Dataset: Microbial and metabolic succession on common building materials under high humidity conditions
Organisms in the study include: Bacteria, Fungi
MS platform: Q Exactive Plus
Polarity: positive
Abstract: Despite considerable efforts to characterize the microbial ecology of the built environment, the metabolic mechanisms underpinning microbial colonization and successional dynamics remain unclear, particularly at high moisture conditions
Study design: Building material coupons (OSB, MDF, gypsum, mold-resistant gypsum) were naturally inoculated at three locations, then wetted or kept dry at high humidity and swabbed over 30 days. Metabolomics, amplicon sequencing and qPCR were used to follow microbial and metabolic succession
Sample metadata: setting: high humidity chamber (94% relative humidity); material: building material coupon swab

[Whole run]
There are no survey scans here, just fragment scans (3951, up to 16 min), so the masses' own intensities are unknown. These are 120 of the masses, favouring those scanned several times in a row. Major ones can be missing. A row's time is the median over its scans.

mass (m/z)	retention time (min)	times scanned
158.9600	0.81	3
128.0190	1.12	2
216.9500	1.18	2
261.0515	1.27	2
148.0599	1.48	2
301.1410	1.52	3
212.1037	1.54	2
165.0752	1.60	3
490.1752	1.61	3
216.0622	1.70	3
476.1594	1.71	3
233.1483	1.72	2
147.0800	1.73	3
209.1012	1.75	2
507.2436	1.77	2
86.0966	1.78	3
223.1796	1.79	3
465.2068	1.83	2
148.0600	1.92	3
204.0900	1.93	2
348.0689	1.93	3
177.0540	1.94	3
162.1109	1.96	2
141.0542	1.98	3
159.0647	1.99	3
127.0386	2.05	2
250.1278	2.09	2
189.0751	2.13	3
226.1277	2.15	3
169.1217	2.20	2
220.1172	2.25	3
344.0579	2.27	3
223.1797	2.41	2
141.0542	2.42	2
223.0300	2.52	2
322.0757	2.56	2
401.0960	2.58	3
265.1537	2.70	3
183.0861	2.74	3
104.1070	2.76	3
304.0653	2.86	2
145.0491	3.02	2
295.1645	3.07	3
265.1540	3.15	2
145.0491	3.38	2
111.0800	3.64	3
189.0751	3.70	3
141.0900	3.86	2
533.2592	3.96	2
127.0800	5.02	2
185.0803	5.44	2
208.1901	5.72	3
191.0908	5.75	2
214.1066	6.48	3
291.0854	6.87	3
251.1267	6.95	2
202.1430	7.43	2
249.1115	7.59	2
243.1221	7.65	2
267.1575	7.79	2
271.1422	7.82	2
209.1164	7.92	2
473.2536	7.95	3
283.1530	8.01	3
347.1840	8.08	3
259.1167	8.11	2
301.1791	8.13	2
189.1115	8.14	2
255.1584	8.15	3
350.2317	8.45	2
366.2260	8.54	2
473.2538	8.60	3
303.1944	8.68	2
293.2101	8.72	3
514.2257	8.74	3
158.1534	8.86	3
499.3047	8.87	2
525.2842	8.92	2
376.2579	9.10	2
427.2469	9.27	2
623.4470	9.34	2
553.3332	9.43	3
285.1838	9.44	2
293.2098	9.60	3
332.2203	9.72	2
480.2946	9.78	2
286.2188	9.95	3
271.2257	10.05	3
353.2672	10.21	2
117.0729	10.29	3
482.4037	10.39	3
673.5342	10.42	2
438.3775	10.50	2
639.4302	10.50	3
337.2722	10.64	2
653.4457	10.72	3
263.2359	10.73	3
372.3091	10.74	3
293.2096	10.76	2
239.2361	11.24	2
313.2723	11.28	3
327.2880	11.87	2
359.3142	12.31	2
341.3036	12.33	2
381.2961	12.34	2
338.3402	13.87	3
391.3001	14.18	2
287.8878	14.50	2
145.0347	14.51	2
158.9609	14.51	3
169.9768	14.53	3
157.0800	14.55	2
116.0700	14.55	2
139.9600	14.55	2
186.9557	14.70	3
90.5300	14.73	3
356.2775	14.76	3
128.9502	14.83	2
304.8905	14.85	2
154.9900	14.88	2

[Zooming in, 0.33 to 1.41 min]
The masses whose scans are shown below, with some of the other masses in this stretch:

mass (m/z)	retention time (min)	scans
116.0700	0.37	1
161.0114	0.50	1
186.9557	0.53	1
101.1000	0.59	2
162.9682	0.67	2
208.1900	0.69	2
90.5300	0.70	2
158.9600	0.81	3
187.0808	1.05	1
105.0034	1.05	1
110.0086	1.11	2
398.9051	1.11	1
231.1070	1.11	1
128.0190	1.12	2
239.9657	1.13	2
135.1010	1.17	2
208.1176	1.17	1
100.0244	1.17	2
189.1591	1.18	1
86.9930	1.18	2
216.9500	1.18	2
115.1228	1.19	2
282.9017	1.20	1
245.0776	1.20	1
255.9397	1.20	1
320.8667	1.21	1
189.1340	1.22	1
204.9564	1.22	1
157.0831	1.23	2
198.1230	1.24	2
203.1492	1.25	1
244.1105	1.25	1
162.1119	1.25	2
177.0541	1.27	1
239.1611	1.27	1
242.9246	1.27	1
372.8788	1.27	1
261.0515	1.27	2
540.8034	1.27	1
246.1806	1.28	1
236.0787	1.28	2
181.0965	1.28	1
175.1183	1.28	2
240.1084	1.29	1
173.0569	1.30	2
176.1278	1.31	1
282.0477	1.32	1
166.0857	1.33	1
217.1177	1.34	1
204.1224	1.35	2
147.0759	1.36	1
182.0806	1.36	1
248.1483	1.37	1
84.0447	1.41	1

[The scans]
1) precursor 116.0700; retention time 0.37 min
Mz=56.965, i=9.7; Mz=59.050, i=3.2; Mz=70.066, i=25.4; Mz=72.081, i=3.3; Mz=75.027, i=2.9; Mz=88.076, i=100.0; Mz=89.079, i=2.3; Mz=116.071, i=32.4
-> Likely formula C5H9NO2 ([M+H]+, ion C5H10NO2+). Estimated probability 0.87.
Annotated peaks: 70.066 C4H8N+ loss of CH2O2 | 88.076 C4H10NO+ loss of CO | 116.071 C5H10NO2+ precursor

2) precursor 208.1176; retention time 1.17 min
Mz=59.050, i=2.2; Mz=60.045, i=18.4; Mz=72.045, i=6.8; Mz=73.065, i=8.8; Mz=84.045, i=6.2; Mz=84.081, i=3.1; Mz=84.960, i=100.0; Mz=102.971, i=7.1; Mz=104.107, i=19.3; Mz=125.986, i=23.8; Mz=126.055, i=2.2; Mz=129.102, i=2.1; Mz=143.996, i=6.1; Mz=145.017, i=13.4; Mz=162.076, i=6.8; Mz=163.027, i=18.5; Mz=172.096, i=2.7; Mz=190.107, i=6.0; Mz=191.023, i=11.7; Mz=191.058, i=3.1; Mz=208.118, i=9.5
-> Likely formula C8H17NO5 ([M+H]+, ion C8H18NO5+). Much of the strong signal is not assigned to this ion.

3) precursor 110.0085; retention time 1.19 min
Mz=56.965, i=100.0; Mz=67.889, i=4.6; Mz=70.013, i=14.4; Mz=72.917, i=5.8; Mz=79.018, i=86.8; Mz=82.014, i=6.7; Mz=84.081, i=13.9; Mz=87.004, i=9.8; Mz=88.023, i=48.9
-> Unknown.

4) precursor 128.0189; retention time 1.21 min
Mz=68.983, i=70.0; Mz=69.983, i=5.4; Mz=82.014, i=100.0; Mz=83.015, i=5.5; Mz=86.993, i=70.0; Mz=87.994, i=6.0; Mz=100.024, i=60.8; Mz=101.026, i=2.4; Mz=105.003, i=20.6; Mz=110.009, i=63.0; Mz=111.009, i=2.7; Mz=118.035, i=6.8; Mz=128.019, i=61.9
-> Likely magnesium adduct ion: MgC3H6NO3+. Estimated probability 0.56.

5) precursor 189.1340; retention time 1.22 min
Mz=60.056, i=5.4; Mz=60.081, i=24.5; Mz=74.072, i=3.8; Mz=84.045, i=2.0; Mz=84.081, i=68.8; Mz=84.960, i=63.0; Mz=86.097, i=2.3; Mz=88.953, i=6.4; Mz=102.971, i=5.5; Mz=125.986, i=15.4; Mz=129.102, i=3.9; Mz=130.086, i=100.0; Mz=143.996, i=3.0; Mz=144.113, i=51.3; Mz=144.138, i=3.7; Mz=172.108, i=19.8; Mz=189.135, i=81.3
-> The ion is C7H17N4O2+. Estimated probability 1.00. Likely class: Carboxylic acids and derivatives.
Annotated peaks: 60.081 C3H10N+ | 84.081 C5H10N+ | 130.086 C6H12NO2+ loss of CH5N3 | 144.113 C6H14N3O+ loss of CH3NO | 172.108 C7H14N3O2+ loss of NH3 | 189.135 C7H17N4O2+ precursor

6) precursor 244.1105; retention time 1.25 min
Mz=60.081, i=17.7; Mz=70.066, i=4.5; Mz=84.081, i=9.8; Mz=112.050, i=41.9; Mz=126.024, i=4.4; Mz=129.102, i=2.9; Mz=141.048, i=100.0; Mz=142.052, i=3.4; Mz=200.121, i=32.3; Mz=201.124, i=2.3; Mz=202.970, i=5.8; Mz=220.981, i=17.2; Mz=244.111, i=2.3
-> [M+H]+ of C10H17N3O2S, probably S-methyl-ergothioneine, CSc1ncc(CC(C(=O)[O-])[N+](C)(C)C)[nH]1. Estimated probability 0.71. Likely class: Carboxylic acids and derivatives.
Annotated peaks: 60.081 C3H10N+ protonated trimethylamine | 70.066 C4H8N+ | 84.081 C5H10N+ | 112.050 C4H6N3O+ | 141.048 C6H9N2S+ | 200.121 C9H18N3S+ loss of CO2 | 244.111 C10H18N3O2S+ precursor
Possible structures for C10H17N3O2S [M+H]+ (probability): S-methyl-ergothioneine, CSc1ncc(CC(C(=O)[O-])[N+](C)(C)C)[nH]1 0.71 | other 0.29

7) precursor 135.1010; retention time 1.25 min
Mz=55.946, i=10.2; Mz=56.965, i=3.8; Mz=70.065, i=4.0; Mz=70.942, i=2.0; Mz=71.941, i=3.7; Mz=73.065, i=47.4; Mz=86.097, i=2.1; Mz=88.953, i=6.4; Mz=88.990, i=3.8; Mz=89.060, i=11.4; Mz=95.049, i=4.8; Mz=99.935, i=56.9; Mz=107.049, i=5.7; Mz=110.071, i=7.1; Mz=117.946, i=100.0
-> The ion is C6H15O3+. Much of the strong signal is not assigned to this ion.

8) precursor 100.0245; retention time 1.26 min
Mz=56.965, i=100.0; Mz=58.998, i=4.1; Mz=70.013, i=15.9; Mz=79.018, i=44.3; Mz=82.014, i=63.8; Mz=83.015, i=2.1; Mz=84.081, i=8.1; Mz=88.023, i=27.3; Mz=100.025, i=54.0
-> Losses from the precursor: H2O to 82.014, CH2O to 70.013.

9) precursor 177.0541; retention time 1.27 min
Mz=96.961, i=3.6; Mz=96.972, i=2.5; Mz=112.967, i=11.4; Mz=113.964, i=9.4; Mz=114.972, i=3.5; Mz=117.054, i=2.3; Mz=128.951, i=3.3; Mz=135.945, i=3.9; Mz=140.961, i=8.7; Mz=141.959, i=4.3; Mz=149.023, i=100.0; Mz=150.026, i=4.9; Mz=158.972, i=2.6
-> [M+H-H2O]+ of C10H10O4; best candidate, uncertain: Monoethyl phthalate, CCOC(=O)c1ccccc1C(=O)O. Estimated probability 0.60.
Annotated peaks: 149.023 C8H5O3+ loss of C2H4
Possible structures for C10H10O4 [M+H-H2O]+ (probability): Monoethyl phthalate, CCOC(=O)c1ccccc1C(=O)O 0.60 | other 0.40

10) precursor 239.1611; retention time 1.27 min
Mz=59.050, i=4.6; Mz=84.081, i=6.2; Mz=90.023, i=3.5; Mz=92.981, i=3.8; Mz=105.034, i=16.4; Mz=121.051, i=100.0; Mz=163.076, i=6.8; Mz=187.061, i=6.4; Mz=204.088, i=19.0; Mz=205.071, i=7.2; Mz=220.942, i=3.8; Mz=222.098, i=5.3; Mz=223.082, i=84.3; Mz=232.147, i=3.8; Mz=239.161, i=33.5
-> Tentative composition C12H24NaO3+. The call may need more than this one scan. Much of the strong signal is not assigned to this ion.

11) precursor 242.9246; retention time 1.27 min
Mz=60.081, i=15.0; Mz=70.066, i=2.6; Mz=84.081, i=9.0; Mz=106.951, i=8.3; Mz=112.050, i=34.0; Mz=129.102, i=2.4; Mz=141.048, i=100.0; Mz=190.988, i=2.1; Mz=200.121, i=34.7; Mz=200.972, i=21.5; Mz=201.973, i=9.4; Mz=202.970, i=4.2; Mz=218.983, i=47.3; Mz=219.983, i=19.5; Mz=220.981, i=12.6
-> Reads as inorganic or metal-containing ion. This scan alone may not settle the call. Estimated probability 0.78.

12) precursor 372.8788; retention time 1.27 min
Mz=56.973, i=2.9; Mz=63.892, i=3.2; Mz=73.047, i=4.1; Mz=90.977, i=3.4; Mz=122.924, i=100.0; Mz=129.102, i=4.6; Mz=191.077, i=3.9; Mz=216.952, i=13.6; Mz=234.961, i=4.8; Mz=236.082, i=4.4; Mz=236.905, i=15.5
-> Reads as inorganic or metal-containing ion. Estimated probability 0.80.

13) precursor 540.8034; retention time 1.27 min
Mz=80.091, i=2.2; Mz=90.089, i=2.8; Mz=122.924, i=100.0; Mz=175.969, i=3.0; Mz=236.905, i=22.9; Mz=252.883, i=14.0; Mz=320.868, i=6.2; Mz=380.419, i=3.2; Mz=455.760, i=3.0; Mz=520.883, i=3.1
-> Reads as inorganic or metal-containing ion. Estimated probability 0.80.

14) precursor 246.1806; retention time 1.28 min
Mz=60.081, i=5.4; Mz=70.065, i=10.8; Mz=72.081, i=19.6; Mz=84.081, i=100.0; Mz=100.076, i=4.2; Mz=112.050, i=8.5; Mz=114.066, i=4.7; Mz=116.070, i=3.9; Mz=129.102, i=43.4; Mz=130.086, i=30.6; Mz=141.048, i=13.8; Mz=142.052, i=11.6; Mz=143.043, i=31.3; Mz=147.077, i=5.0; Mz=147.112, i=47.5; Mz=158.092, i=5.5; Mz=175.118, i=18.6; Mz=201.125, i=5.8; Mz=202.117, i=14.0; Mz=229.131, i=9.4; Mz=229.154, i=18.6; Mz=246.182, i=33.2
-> [M+H]+ of C11H23N3O3; a weak lead is Valyllysine, CC(C)C(N)C(=O)NC(CCCCN)C(=O)O or something close to it. Estimated probability 0.56. Likely class: Carboxylic acids and derivatives.
Annotated peaks: 60.081 C3H10N+ | 70.065 C4H8N+ | 72.081 C4H10N+ | 84.081 C5H10N+ | 100.076 C5H10NO+ | 112.050 C4H6N3O+ | 114.066 C4H8N3O+ | 129.102 C6H13N2O+ | 130.086 C6H12NO2+ | 147.077 C5H11N2O3+ loss of C6H13N | 147.112 C6H15N2O2+ loss of C5H9NO | 158.092 C6H12N3O2+ loss of C5H12O | 229.154 C11H21N2O3+ loss of NH3 | 246.182 C11H24N3O3+ precursor

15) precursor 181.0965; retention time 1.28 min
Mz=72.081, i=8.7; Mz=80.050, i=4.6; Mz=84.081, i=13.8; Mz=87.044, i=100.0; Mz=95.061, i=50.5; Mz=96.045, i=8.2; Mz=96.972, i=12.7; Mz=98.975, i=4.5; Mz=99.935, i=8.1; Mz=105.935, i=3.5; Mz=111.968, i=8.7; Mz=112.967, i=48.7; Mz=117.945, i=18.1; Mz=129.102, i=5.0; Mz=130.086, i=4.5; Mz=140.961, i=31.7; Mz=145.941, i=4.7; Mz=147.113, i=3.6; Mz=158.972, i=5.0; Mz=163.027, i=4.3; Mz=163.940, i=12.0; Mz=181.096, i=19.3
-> Tentative composition C9H13N2O2+. Estimated probability 0.77.
Annotated peaks: 72.081 C4H10N+ | 80.050 C5H6N+ | 84.081 C5H10N+ loss of C4H3NO2 | 87.044 C4H7O2+ loss of C5H6N2 | 95.061 C5H7N2+ loss of C4H6O2 | 96.045 C5H6NO+ loss of C4H7NO | 181.096 C9H13N2O2+ precursor

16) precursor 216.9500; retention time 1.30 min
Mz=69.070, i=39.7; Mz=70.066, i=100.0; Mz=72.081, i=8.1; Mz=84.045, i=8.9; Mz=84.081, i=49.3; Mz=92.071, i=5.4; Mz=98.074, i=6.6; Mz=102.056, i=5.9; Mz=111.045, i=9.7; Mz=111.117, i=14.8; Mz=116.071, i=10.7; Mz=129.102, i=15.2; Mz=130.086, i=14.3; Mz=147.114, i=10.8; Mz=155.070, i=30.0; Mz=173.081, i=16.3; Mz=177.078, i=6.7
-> No annotation.

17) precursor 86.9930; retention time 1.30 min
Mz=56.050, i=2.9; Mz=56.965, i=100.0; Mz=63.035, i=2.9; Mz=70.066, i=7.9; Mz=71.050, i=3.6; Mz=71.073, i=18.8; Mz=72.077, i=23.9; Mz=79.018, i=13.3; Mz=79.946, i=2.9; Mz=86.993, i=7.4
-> Reads as inorganic or metal-containing ion. Estimated probability 0.80.

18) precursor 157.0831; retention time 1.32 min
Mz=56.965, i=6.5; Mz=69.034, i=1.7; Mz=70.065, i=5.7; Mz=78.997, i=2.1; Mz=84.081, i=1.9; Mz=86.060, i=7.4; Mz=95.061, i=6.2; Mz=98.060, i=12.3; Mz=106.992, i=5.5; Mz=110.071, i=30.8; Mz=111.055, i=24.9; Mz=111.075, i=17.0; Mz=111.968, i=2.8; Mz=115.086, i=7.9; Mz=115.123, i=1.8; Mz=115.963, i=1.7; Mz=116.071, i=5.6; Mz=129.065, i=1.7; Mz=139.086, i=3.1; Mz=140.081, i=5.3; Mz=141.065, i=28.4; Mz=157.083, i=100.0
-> Low-mass fragments fit 141.065 C6H9N2O2+, 140.081 C6H10N3O+, 116.071 C5H10NO2+, 115.086 C5H11N2O+, 111.055 C5H7N2O+, 110.071 C5H8N3+, 98.060 C5H8NO+, 95.061 C5H7N2+, 86.060 C4H8NO+, 84.081 C5H10N+.

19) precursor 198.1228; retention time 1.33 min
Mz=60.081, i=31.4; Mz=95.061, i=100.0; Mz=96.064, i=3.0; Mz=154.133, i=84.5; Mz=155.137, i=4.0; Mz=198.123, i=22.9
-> [M+H]+ of C9H15N3O2, probably Hercynine, C[N+](C)(C)C(Cc1cnc[nH]1)C(=O)[O-]. Estimated probability 0.70. Likely class: Carboxylic acids and derivatives.
Annotated peaks: 60.081 C3H10N+ protonated trimethylamine | 95.061 C5H7N2+ | 154.133 C8H16N3+ loss of CO2 | 198.123 C9H16N3O2+ precursor
Possible structures for C9H15N3O2 [M+H]+ (probability): Hercynine, C[N+](C)(C)C(Cc1cnc[nH]1)C(=O)[O-] 0.70 | other 0.30

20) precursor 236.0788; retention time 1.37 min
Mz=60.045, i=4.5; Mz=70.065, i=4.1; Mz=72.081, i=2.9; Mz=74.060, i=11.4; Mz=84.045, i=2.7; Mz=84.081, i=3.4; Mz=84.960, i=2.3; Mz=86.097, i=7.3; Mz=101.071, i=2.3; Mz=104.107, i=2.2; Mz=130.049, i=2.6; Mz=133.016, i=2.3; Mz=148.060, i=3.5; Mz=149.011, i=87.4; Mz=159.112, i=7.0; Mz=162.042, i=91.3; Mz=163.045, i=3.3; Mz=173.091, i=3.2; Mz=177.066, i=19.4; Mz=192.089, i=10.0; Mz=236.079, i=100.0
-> Comes out with scan 19, and together they fit one molecule, C9H15N3O2, as [M+H]+ there and [M+K]+ here. [M+K]+ of C9H15N3O2; best candidate, uncertain: Hercynine, C[N+](C)(C)C(Cc1cnc[nH]1)C(=O)[O-]. Estimated probability 0.62. Likely class: Carboxylic acids and derivatives. This ion alone may not settle the call.
Annotated peaks: 60.045 C2H6NO+ | 70.065 C4H8N+ | 74.060 C3H8NO+ | 86.097 C5H12N+ | 149.011 C5H6KN2O+ loss of C4H9NO | 162.042 C6H9KN3+ loss of C3H6O2 | 192.089 C8H15KN3+ loss of CO2 | 236.079 C9H15KN3O2+ precursor

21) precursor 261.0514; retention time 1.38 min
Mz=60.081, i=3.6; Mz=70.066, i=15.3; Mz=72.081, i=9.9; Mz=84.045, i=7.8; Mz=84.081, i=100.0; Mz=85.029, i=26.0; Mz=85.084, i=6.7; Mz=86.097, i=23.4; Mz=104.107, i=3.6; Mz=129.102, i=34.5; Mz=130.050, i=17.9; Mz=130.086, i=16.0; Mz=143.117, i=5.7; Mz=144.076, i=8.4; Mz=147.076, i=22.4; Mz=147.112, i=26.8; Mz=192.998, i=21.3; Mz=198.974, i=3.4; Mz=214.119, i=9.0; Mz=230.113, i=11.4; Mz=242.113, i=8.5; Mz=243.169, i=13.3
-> Low-mass fragments fit 147.076 C5H11N2O3+, 85.029 C4H5O2+.

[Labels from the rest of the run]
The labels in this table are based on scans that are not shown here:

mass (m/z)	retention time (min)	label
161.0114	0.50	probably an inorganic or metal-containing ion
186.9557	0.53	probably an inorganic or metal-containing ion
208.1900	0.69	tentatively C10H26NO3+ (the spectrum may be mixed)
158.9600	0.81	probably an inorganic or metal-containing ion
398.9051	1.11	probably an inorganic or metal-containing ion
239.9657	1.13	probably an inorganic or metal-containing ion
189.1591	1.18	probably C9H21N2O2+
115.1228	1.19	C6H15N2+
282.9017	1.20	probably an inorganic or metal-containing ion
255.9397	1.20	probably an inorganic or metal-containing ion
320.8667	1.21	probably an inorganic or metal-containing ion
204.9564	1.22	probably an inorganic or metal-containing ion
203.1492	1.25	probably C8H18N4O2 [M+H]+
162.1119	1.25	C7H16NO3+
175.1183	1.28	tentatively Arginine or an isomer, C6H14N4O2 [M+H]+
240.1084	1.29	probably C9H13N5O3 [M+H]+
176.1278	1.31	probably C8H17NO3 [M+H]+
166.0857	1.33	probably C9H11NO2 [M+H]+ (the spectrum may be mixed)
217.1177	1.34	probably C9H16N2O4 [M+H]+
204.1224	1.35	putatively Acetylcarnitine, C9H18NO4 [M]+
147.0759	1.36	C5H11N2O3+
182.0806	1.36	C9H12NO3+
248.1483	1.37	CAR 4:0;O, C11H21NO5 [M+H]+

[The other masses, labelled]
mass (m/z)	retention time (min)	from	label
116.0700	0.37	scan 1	probably C5H9NO2 [M+H]+
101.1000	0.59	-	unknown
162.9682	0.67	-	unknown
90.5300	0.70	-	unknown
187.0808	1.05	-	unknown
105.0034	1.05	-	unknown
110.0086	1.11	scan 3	unknown
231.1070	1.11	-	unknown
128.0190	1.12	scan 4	probably a magnesium adduct ion
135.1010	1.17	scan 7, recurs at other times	probably C6H15O3+ (the spectrum may be mixed) (perhaps background, or a peak's tail)
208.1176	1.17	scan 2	probably C8H17NO5 [M+H]+ (the spectrum may be mixed)
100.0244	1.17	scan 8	unknown
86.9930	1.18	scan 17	probably an inorganic or metal-containing ion
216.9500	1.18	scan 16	unknown
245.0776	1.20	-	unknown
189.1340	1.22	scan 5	C7H17N4O2+
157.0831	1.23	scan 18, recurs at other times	unknown (perhaps background, or a peak's tail)
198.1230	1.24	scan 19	likely Hercynine, C9H15N3O2 [M+H]+
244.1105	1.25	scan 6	likely S-methyl-ergothioneine, C10H17N3O2S [M+H]+
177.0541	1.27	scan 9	tentatively Monoethyl phthalate, C10H10O4 [M+H-H2O]+, usually a lab contaminant
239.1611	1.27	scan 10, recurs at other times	tentatively C12H24NaO3+ (the spectrum may be mixed) (perhaps background, or a peak's tail)
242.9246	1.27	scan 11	probably an inorganic or metal-containing ion
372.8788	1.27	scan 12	probably an inorganic or metal-containing ion
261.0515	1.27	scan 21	unknown
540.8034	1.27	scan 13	probably an inorganic or metal-containing ion
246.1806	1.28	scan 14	tentatively Valyllysine or an isomer, C11H23N3O3 [M+H]+
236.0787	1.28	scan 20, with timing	probably [M+K]+ of the molecule that gives 198.1230 (likely Hercynine)
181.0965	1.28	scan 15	tentatively C9H13N2O2+
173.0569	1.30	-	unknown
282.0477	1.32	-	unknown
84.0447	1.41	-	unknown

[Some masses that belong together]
- At 1.24 min, 2 masses probably come from one molecule, likely Hercynine (C9H15N3O2): 198.1230 [M+H]+ and 236.0787 [M+K]+.